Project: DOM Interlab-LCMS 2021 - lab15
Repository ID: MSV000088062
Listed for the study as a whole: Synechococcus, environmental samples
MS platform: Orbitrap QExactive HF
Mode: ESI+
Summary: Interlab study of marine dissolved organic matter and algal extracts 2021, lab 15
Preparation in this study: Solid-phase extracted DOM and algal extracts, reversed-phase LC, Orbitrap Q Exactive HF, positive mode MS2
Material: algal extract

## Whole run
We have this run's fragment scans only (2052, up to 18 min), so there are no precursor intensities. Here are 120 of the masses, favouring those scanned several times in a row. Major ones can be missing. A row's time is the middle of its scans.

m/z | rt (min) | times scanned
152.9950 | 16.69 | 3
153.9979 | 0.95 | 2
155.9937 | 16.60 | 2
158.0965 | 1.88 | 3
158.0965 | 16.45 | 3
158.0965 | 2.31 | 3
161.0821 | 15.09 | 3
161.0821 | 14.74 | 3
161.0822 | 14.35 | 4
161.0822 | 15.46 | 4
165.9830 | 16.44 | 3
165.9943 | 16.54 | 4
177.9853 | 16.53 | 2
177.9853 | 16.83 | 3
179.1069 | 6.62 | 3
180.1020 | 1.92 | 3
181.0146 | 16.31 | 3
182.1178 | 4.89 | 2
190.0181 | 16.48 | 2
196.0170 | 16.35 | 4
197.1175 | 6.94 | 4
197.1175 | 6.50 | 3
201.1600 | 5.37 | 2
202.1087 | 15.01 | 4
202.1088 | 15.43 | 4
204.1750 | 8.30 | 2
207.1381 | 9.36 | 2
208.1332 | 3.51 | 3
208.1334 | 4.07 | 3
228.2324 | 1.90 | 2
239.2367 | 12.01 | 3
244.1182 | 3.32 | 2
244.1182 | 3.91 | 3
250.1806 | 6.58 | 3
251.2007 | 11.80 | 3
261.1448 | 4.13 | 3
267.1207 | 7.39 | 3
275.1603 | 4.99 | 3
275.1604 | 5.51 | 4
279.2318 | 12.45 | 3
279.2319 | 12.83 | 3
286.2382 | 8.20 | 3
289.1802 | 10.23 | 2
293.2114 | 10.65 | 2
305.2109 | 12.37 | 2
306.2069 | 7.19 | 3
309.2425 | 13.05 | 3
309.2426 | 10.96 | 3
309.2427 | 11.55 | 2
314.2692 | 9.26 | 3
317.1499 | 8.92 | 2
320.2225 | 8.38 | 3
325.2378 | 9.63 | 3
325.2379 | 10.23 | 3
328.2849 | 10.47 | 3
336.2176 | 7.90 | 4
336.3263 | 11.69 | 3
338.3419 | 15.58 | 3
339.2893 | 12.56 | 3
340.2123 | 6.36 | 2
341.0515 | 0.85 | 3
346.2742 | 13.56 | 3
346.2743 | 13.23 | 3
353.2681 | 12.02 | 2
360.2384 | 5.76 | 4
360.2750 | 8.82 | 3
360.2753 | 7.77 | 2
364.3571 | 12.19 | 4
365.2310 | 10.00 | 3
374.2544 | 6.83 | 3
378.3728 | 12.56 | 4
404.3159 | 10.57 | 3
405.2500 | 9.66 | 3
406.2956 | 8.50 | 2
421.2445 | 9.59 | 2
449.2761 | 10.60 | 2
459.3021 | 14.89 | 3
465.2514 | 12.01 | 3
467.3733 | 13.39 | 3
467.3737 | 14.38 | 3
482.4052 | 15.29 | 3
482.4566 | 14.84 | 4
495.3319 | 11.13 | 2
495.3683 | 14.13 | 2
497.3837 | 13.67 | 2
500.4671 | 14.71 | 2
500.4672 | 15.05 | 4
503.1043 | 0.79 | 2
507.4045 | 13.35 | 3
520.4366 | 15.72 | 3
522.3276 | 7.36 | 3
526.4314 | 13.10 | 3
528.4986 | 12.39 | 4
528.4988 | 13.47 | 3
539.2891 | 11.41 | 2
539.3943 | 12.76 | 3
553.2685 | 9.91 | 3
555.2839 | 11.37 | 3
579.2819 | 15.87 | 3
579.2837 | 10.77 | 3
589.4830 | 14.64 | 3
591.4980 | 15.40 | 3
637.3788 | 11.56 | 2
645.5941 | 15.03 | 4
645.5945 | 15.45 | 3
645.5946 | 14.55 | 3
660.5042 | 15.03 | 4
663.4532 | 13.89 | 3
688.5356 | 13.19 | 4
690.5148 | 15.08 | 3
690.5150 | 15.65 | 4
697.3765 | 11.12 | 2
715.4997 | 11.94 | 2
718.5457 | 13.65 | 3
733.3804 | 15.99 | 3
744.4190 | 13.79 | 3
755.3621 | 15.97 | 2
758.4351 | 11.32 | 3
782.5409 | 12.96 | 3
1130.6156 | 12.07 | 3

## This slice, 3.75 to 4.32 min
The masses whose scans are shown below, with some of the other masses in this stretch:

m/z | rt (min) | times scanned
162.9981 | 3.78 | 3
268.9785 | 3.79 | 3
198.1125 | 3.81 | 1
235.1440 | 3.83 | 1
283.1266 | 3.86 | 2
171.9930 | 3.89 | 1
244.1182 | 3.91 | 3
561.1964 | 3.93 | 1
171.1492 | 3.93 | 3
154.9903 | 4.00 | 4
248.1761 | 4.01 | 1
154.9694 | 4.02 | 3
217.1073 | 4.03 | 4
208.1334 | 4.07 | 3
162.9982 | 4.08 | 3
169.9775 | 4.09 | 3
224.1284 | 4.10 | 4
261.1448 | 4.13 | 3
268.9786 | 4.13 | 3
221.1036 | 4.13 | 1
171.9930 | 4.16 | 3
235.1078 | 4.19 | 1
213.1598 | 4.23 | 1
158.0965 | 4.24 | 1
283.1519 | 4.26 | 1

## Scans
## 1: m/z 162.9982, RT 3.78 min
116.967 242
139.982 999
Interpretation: Likely inorganic or metal-containing ion.

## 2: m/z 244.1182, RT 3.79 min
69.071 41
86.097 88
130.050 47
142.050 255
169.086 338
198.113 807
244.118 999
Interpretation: Composition C11H18NO5+; not identified further. Likely class: Carboxylic acids and derivatives.
Assigned peaks: m/z 244.118 C11H18NO5+ precursor; m/z 198.113 C10H16NO3+ (CH2O2 lost); m/z 169.086 C9H13O3+ (C2H5NO2 lost); m/z 142.050 C6H8NO3+ (C5H10O2 lost); m/z 130.050 C5H8NO3+ (C6H10O2 lost); m/z 86.097 C5H12N+ (C6H6O5 lost); m/z 69.071 C5H9+ (C6H9NO5 lost)

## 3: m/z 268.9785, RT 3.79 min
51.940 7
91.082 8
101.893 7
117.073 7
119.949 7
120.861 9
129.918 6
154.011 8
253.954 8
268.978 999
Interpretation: Likely inorganic or metal-containing ion.

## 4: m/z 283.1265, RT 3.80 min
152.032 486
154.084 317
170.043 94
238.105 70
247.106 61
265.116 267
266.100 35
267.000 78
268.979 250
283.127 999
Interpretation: Tentatively gamma-Glutamylleucine, CC(C)CC(NC(=O)CCC(N)C(=O)O)C(=O)O or a related isomer (C11H20N2O5, [M+Na]+). Likely class: Carboxylic acids and derivatives.
Possible structures for C11H20N2O5 [M+Na]+ (probability): gamma-Glutamylleucine, CC(C)CC(NC(=O)CCC(N)C(=O)O)C(=O)O 0.07; gamma-Glu-Ile, CCC(C)C(NC(=O)CCC(N)C(=O)O)C(=O)O 0.05; none of these 0.88
Assigned peaks: m/z 283.127 C11H20N2NaO5+ precursor; m/z 265.116 C11H18N2NaO4+ (H2O lost); m/z 238.105 C10H17NNaO4+ (CH3NO lost); m/z 170.043 C5H9NNaO4+ (C6H11NO lost); m/z 154.084 C6H13NNaO2+ (C5H7NO3 lost); m/z 152.032 C5H7NNaO3+ (C6H13NO2 lost)

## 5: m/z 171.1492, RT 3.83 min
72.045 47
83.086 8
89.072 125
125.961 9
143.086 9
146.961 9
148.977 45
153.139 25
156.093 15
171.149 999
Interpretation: Tentatively 3-Cyclohexyl-1,1-dimethylurea, CN(C)C(=O)NC1CCCCC1 (C9H18N2O, [M+H]+).
Possible structures for C9H18N2O [M+H]+ (probability): 3-Cyclohexyl-1,1-dimethylurea, CN(C)C(=O)NC1CCCCC1 0.56; none of these 0.44
Assigned peaks: m/z 171.149 C9H19N2O+ precursor; m/z 153.139 C9H17N2+ (H2O lost); m/z 89.072 C3H9N2O+ (C6H10 lost); m/z 83.086 C6H11+ (C3H8N2O lost); m/z 72.045 C3H6NO+ (C6H13N lost)

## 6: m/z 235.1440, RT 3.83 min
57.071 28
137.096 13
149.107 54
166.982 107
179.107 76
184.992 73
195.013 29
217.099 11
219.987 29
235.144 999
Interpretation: Best ion formula, uncertain: C13H19N2O2+. This ion alone may not settle the call.

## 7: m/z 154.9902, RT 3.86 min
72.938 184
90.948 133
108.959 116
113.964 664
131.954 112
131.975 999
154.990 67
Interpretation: Likely inorganic or metal-containing ion.

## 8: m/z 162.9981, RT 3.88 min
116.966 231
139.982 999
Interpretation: Likely inorganic or metal-containing ion.

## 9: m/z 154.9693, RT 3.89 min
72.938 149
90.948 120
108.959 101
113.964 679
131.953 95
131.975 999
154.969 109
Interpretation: Likely inorganic or metal-containing ion.

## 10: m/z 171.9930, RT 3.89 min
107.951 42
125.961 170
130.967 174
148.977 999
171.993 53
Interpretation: Likely inorganic or metal-containing ion.

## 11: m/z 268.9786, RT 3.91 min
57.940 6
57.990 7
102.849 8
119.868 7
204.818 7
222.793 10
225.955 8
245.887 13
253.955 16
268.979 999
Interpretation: Likely inorganic or metal-containing ion.

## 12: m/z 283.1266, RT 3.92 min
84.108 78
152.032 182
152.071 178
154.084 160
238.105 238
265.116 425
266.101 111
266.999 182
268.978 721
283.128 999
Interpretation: Composition C11H20N2NaO5+; not identified further. Likely class: Carboxylic acids and derivatives.
Assigned peaks: m/z 283.128 C11H20N2NaO5+ precursor; m/z 266.101 C11H17NNaO5+ (NH3 lost); m/z 265.116 C11H18N2NaO4+ (H2O lost); m/z 238.105 C10H17NNaO4+ (CH3NO lost); m/z 154.084 C6H13NNaO2+ (C5H7NO3 lost); m/z 152.071 C8H10NO2+; m/z 152.032 C5H7NNaO3+ (C6H13NO2 lost)

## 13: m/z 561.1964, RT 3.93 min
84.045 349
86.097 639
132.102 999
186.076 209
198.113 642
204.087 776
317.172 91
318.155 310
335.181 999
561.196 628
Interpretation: Best ion formula, uncertain: C20H37N2O14S+.
Assigned peaks: m/z 561.196 C20H37N2O14S+ precursor; m/z 335.181 C14H27N2O7+; m/z 318.155 C14H24NO7+; m/z 317.172 C14H25N2O6+; m/z 204.087 C8H14NO5+; m/z 198.113 C10H16NO3+; m/z 186.076 C8H12NO4+; m/z 132.102 C6H14NO2+; m/z 86.097 C5H12N+; m/z 84.045 C4H6NO+

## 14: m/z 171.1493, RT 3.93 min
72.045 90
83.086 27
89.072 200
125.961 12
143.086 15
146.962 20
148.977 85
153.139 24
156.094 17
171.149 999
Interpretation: Tentatively 3-Cyclohexyl-1,1-dimethylurea, CN(C)C(=O)NC1CCCCC1 (C9H18N2O, [M+H]+).
Possible structures for C9H18N2O [M+H]+ (probability): 3-Cyclohexyl-1,1-dimethylurea, CN(C)C(=O)NC1CCCCC1 0.56; none of these 0.44
Assigned peaks: m/z 171.149 C9H19N2O+ precursor; m/z 153.139 C9H17N2+ (H2O lost); m/z 89.072 C3H9N2O+ (C6H10 lost); m/z 83.086 C6H11+ (C3H8N2O lost); m/z 72.045 C3H6NO+ (C6H13N lost)

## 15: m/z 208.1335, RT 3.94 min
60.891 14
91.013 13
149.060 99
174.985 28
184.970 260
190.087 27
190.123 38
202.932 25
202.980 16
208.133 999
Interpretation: Best ion formula, uncertain: C12H18NO2+. May be an in-source fragment.

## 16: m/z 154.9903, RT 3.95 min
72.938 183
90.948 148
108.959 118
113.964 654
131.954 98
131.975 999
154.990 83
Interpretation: Likely inorganic or metal-containing ion.

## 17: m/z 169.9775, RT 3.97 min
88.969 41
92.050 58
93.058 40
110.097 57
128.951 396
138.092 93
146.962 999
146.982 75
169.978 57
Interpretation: Likely inorganic or metal-containing ion.

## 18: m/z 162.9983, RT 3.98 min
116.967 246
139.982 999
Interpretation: Likely inorganic or metal-containing ion.

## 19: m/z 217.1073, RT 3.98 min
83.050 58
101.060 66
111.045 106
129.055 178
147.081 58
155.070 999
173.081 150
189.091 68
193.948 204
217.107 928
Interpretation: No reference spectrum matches. Formula candidates: C10H17O5+, score 0.93. If right, neutral C10H16O5, [M+H]+. Under C10H17O5+: peaks explained: 173.081 C8H13O4+, 155.070 C8H11O3+, 129.055 C6H9O3+, 111.045 C6H7O2+, 101.060 C5H9O2+, 83.050 C5H7O+.

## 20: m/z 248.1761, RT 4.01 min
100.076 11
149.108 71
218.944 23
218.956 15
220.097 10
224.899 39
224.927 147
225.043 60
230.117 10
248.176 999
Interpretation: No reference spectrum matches. No formula scored well. Low-mass fragments fit 149.108 C9H13N2+, 100.076 C5H10NO+.

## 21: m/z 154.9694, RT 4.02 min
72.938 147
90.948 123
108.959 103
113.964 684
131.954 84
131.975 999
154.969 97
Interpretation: Likely inorganic or metal-containing ion.

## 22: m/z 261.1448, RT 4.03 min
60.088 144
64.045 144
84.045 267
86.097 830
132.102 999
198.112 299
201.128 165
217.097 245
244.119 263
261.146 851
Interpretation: Tentatively 2-[[(4S)-4-amino-4-carboxybutanoyl]amino]hexanoic acid, CCCCC(NC(=O)CCC(N)C(=O)O)C(=O)O or a related isomer (C11H20N2O5, [M+H]+). Likely class: Carboxylic acids and derivatives.
Assigned peaks: m/z 261.146 C11H21N2O5+ precursor; m/z 244.119 C11H18NO5+ (NH3 lost); m/z 198.112 C10H16NO3+ (CH5NO2 lost); m/z 132.102 C6H14NO2+ (C5H7NO3 lost); m/z 86.097 C5H12N+ (C6H9NO5 lost); m/z 84.045 C4H6NO+ (C7H15NO4 lost)

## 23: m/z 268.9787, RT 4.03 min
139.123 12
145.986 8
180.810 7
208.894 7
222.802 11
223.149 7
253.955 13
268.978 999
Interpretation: Likely inorganic or metal-containing ion.

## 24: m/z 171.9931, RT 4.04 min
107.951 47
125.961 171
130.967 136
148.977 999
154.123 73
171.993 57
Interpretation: Likely inorganic or metal-containing ion.

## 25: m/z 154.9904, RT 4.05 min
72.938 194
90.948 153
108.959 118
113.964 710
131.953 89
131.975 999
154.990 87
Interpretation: Likely inorganic or metal-containing ion.

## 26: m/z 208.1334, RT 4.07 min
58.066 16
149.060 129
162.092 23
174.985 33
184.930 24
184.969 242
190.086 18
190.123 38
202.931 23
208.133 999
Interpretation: Best ion formula, uncertain: C12H18NO2+. May be an in-source fragment.

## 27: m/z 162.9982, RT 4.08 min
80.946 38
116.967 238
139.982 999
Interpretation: Likely inorganic or metal-containing ion.

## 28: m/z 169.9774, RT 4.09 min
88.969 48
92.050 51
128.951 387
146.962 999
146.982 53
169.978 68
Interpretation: Likely inorganic or metal-containing ion.

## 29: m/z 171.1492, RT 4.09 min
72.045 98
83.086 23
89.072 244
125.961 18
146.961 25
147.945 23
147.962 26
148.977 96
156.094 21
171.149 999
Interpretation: Tentatively 3-Cyclohexyl-1,1-dimethylurea, CN(C)C(=O)NC1CCCCC1 (C9H18N2O, [M+H]+).
Possible structures for C9H18N2O [M+H]+ (probability): 3-Cyclohexyl-1,1-dimethylurea, CN(C)C(=O)NC1CCCCC1 0.56; none of these 0.44
Assigned peaks: m/z 171.149 C9H19N2O+ precursor; m/z 89.072 C3H9N2O+ (C6H10 lost); m/z 83.086 C6H11+ (C3H8N2O lost); m/z 72.045 C3H6NO+ (C6H13N lost)

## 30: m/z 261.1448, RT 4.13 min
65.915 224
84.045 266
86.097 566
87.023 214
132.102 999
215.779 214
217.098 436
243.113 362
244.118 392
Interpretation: Ion C11H21N2O5+, likely [M+H]+ of C11H20N2O5; structure open. Likely class: Carboxylic acids and derivatives.
Assigned peaks: m/z 244.118 C11H18NO5+ (NH3 lost); m/z 132.102 C6H14NO2+ (C5H7NO3 lost); m/z 86.097 C5H12N+ (C6H9NO5 lost); m/z 84.045 C4H6NO+ (C7H15NO4 lost)

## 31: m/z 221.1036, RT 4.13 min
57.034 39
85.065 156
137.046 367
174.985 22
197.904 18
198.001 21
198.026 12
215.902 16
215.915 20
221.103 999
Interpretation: Ion C10H13N4O2+, likely [M+H]+ of C10H12N4O2; structure open. Likely class: Imidazopyrimidines.
Possible structures for C10H12N4O2 [M+H]+ (probability): CCC(=O)CCn1cnc2c(=O)[nH]cnc21 (in silico) 0.14; none of these 0.86
Assigned peaks: m/z 221.103 C10H13N4O2+ precursor; m/z 137.046 C5H5N4O+ (C5H8O lost); m/z 85.065 C5H9O+ (C5H4N4O lost); m/z 57.034 C3H5O+ (C7H8N4O lost)

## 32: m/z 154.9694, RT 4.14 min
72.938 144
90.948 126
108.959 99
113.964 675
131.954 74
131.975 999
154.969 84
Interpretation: Likely inorganic or metal-containing ion.

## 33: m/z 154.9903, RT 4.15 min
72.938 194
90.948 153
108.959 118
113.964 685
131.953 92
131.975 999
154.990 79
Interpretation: Likely inorganic or metal-containing ion.

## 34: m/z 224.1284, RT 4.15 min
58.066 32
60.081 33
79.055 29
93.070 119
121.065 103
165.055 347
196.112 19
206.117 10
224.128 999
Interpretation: Composition C12H18NO3+; not identified further.
Assigned peaks: m/z 224.128 C12H18NO3+ precursor; m/z 165.055 C9H9O3+ (C3H9N lost); m/z 121.065 C8H9O+ (C4H9NO2 lost); m/z 93.070 C7H9+ (C5H9NO3 lost); m/z 79.055 C6H7+ (C6H11NO3 lost); m/z 60.081 C3H10N+ (C9H8O3 lost); m/z 58.066 C3H8N+ (C9H10O3 lost)

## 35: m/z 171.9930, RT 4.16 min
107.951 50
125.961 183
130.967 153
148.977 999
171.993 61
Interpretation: Likely inorganic or metal-containing ion.

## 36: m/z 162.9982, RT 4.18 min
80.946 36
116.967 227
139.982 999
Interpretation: Likely inorganic or metal-containing ion.

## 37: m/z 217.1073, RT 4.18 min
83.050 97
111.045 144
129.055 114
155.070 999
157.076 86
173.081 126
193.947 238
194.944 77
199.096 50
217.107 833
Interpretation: Ion C10H17O5+, likely [M+H]+ of C10H16O5; structure open.
Assigned peaks: m/z 217.107 C10H17O5+ precursor; m/z 173.081 C8H13O4+ (C2H4O lost); m/z 155.070 C8H11O3+ (C2H6O2 lost); m/z 129.055 C6H9O3+ (C4H8O2 lost); m/z 111.045 C6H7O2+ (C4H10O3 lost); m/z 83.050 C5H7O+ (C5H10O4 lost)

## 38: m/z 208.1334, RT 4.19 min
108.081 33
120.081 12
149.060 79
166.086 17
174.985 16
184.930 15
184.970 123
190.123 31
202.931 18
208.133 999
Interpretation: Best ion formula, uncertain: C12H18NO2+. This spectrum alone may not be enough to confirm it.

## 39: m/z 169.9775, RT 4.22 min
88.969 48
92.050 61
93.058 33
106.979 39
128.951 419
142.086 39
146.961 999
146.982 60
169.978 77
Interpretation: Likely inorganic or metal-containing ion.

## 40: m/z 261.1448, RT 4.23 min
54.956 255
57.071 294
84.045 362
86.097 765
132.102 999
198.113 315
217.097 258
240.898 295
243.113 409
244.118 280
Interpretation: Tentatively gamma-Glutamylleucine, CC(C)CC(NC(=O)CCC(N)C(=O)O)C(=O)O or a related isomer (C11H20N2O5, [M+H]+). Likely class: Carboxylic acids and derivatives.
Possible structures for C11H20N2O5 [M+H]+ (probability): gamma-Glutamylleucine, CC(C)CC(NC(=O)CCC(N)C(=O)O)C(=O)O 0.39; gamma-Glu-Ile, CCC(C)C(NC(=O)CCC(N)C(=O)O)C(=O)O 0.27; Glu-Leu, CC(C)CC(NC(=O)C(N)CCC(=O)O)C(=O)O 0.05; 2-[[(4S)-4-amino-4-carboxybutanoyl]amino]hexanoic acid, CCCCC(NC(=O)CCC(N)C(=O)O)C(=O)O 0.04; none of these 0.25
Assigned peaks: m/z 244.118 C11H18NO5+ (NH3 lost); m/z 198.113 C10H16NO3+ (CH5NO2 lost); m/z 132.102 C6H14NO2+ (C5H7NO3 lost); m/z 86.097 C5H12N+ (C6H9NO5 lost); m/z 84.045 C4H6NO+ (C7H15NO4 lost); m/z 57.071 C4H9+

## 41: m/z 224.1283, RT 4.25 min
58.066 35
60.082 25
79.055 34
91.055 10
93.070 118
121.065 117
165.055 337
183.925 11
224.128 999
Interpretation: Composition C12H18NO3+; not identified further.
Assigned peaks: m/z 224.128 C12H18NO3+ precursor; m/z 165.055 C9H9O3+ (C3H9N lost); m/z 121.065 C8H9O+ (C4H9NO2 lost); m/z 93.070 C7H9+ (C5H9NO3 lost); m/z 79.055 C6H7+ (C6H11NO3 lost); m/z 60.082 C3H10N+ (C9H8O3 lost); m/z 58.066 C3H8N+ (C9H10O3 lost)

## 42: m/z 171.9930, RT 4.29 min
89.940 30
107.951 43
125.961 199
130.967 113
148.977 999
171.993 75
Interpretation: Likely inorganic or metal-containing ion.

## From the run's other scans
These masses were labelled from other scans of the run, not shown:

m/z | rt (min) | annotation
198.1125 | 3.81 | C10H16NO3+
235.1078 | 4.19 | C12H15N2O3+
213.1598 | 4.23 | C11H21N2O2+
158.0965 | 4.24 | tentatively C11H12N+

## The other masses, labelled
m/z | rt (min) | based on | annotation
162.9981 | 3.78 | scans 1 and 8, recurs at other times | probably an inorganic or metal-containing ion (perhaps background, or a peak's tail)
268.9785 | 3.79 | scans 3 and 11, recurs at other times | probably an inorganic or metal-containing ion (perhaps background, or a peak's tail)
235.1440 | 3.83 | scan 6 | tentatively C13H19N2O2+
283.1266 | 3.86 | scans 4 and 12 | tentatively gamma-Glutamylleucine or an isomer, C11H20N2O5 [M+Na]+
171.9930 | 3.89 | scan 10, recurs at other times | probably an inorganic or metal-containing ion (perhaps background, or a peak's tail)
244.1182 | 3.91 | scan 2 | C11H18NO5+
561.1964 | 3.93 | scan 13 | tentatively C20H37N2O14S+
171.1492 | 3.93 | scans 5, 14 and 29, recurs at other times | tentatively 3-Cyclohexyl-1,1-dimethylurea, C9H18N2O [M+H]+ (perhaps background, or a peak's tail)
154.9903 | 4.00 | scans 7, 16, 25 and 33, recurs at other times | probably an inorganic or metal-containing ion (perhaps background, or a peak's tail)
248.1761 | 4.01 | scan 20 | unknown
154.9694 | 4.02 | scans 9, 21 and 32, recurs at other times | probably an inorganic or metal-containing ion (perhaps background, or a peak's tail)
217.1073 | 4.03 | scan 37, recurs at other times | probably C10H16O5 [M+H]+ (perhaps background, or a peak's tail)
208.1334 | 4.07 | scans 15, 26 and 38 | tentatively C12H18NO2+
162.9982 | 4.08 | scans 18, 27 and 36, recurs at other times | probably an inorganic or metal-containing ion (perhaps background, or a peak's tail)
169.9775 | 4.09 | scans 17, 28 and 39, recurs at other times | probably an inorganic or metal-containing ion (perhaps background, or a peak's tail)
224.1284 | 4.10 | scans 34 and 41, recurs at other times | C12H18NO3+ (perhaps background, or a peak's tail)
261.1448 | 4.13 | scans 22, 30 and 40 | tentatively 2-[[(4S)-4-amino-4-carboxybutanoyl]amino]hexanoic acid or an isomer, C11H20N2O5 [M+H]+
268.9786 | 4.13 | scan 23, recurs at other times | probably an inorganic or metal-containing ion (perhaps background, or a peak's tail)
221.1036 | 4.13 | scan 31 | probably C10H12N4O2 [M+H]+
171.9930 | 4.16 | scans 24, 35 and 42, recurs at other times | probably an inorganic or metal-containing ion (perhaps background, or a peak's tail)
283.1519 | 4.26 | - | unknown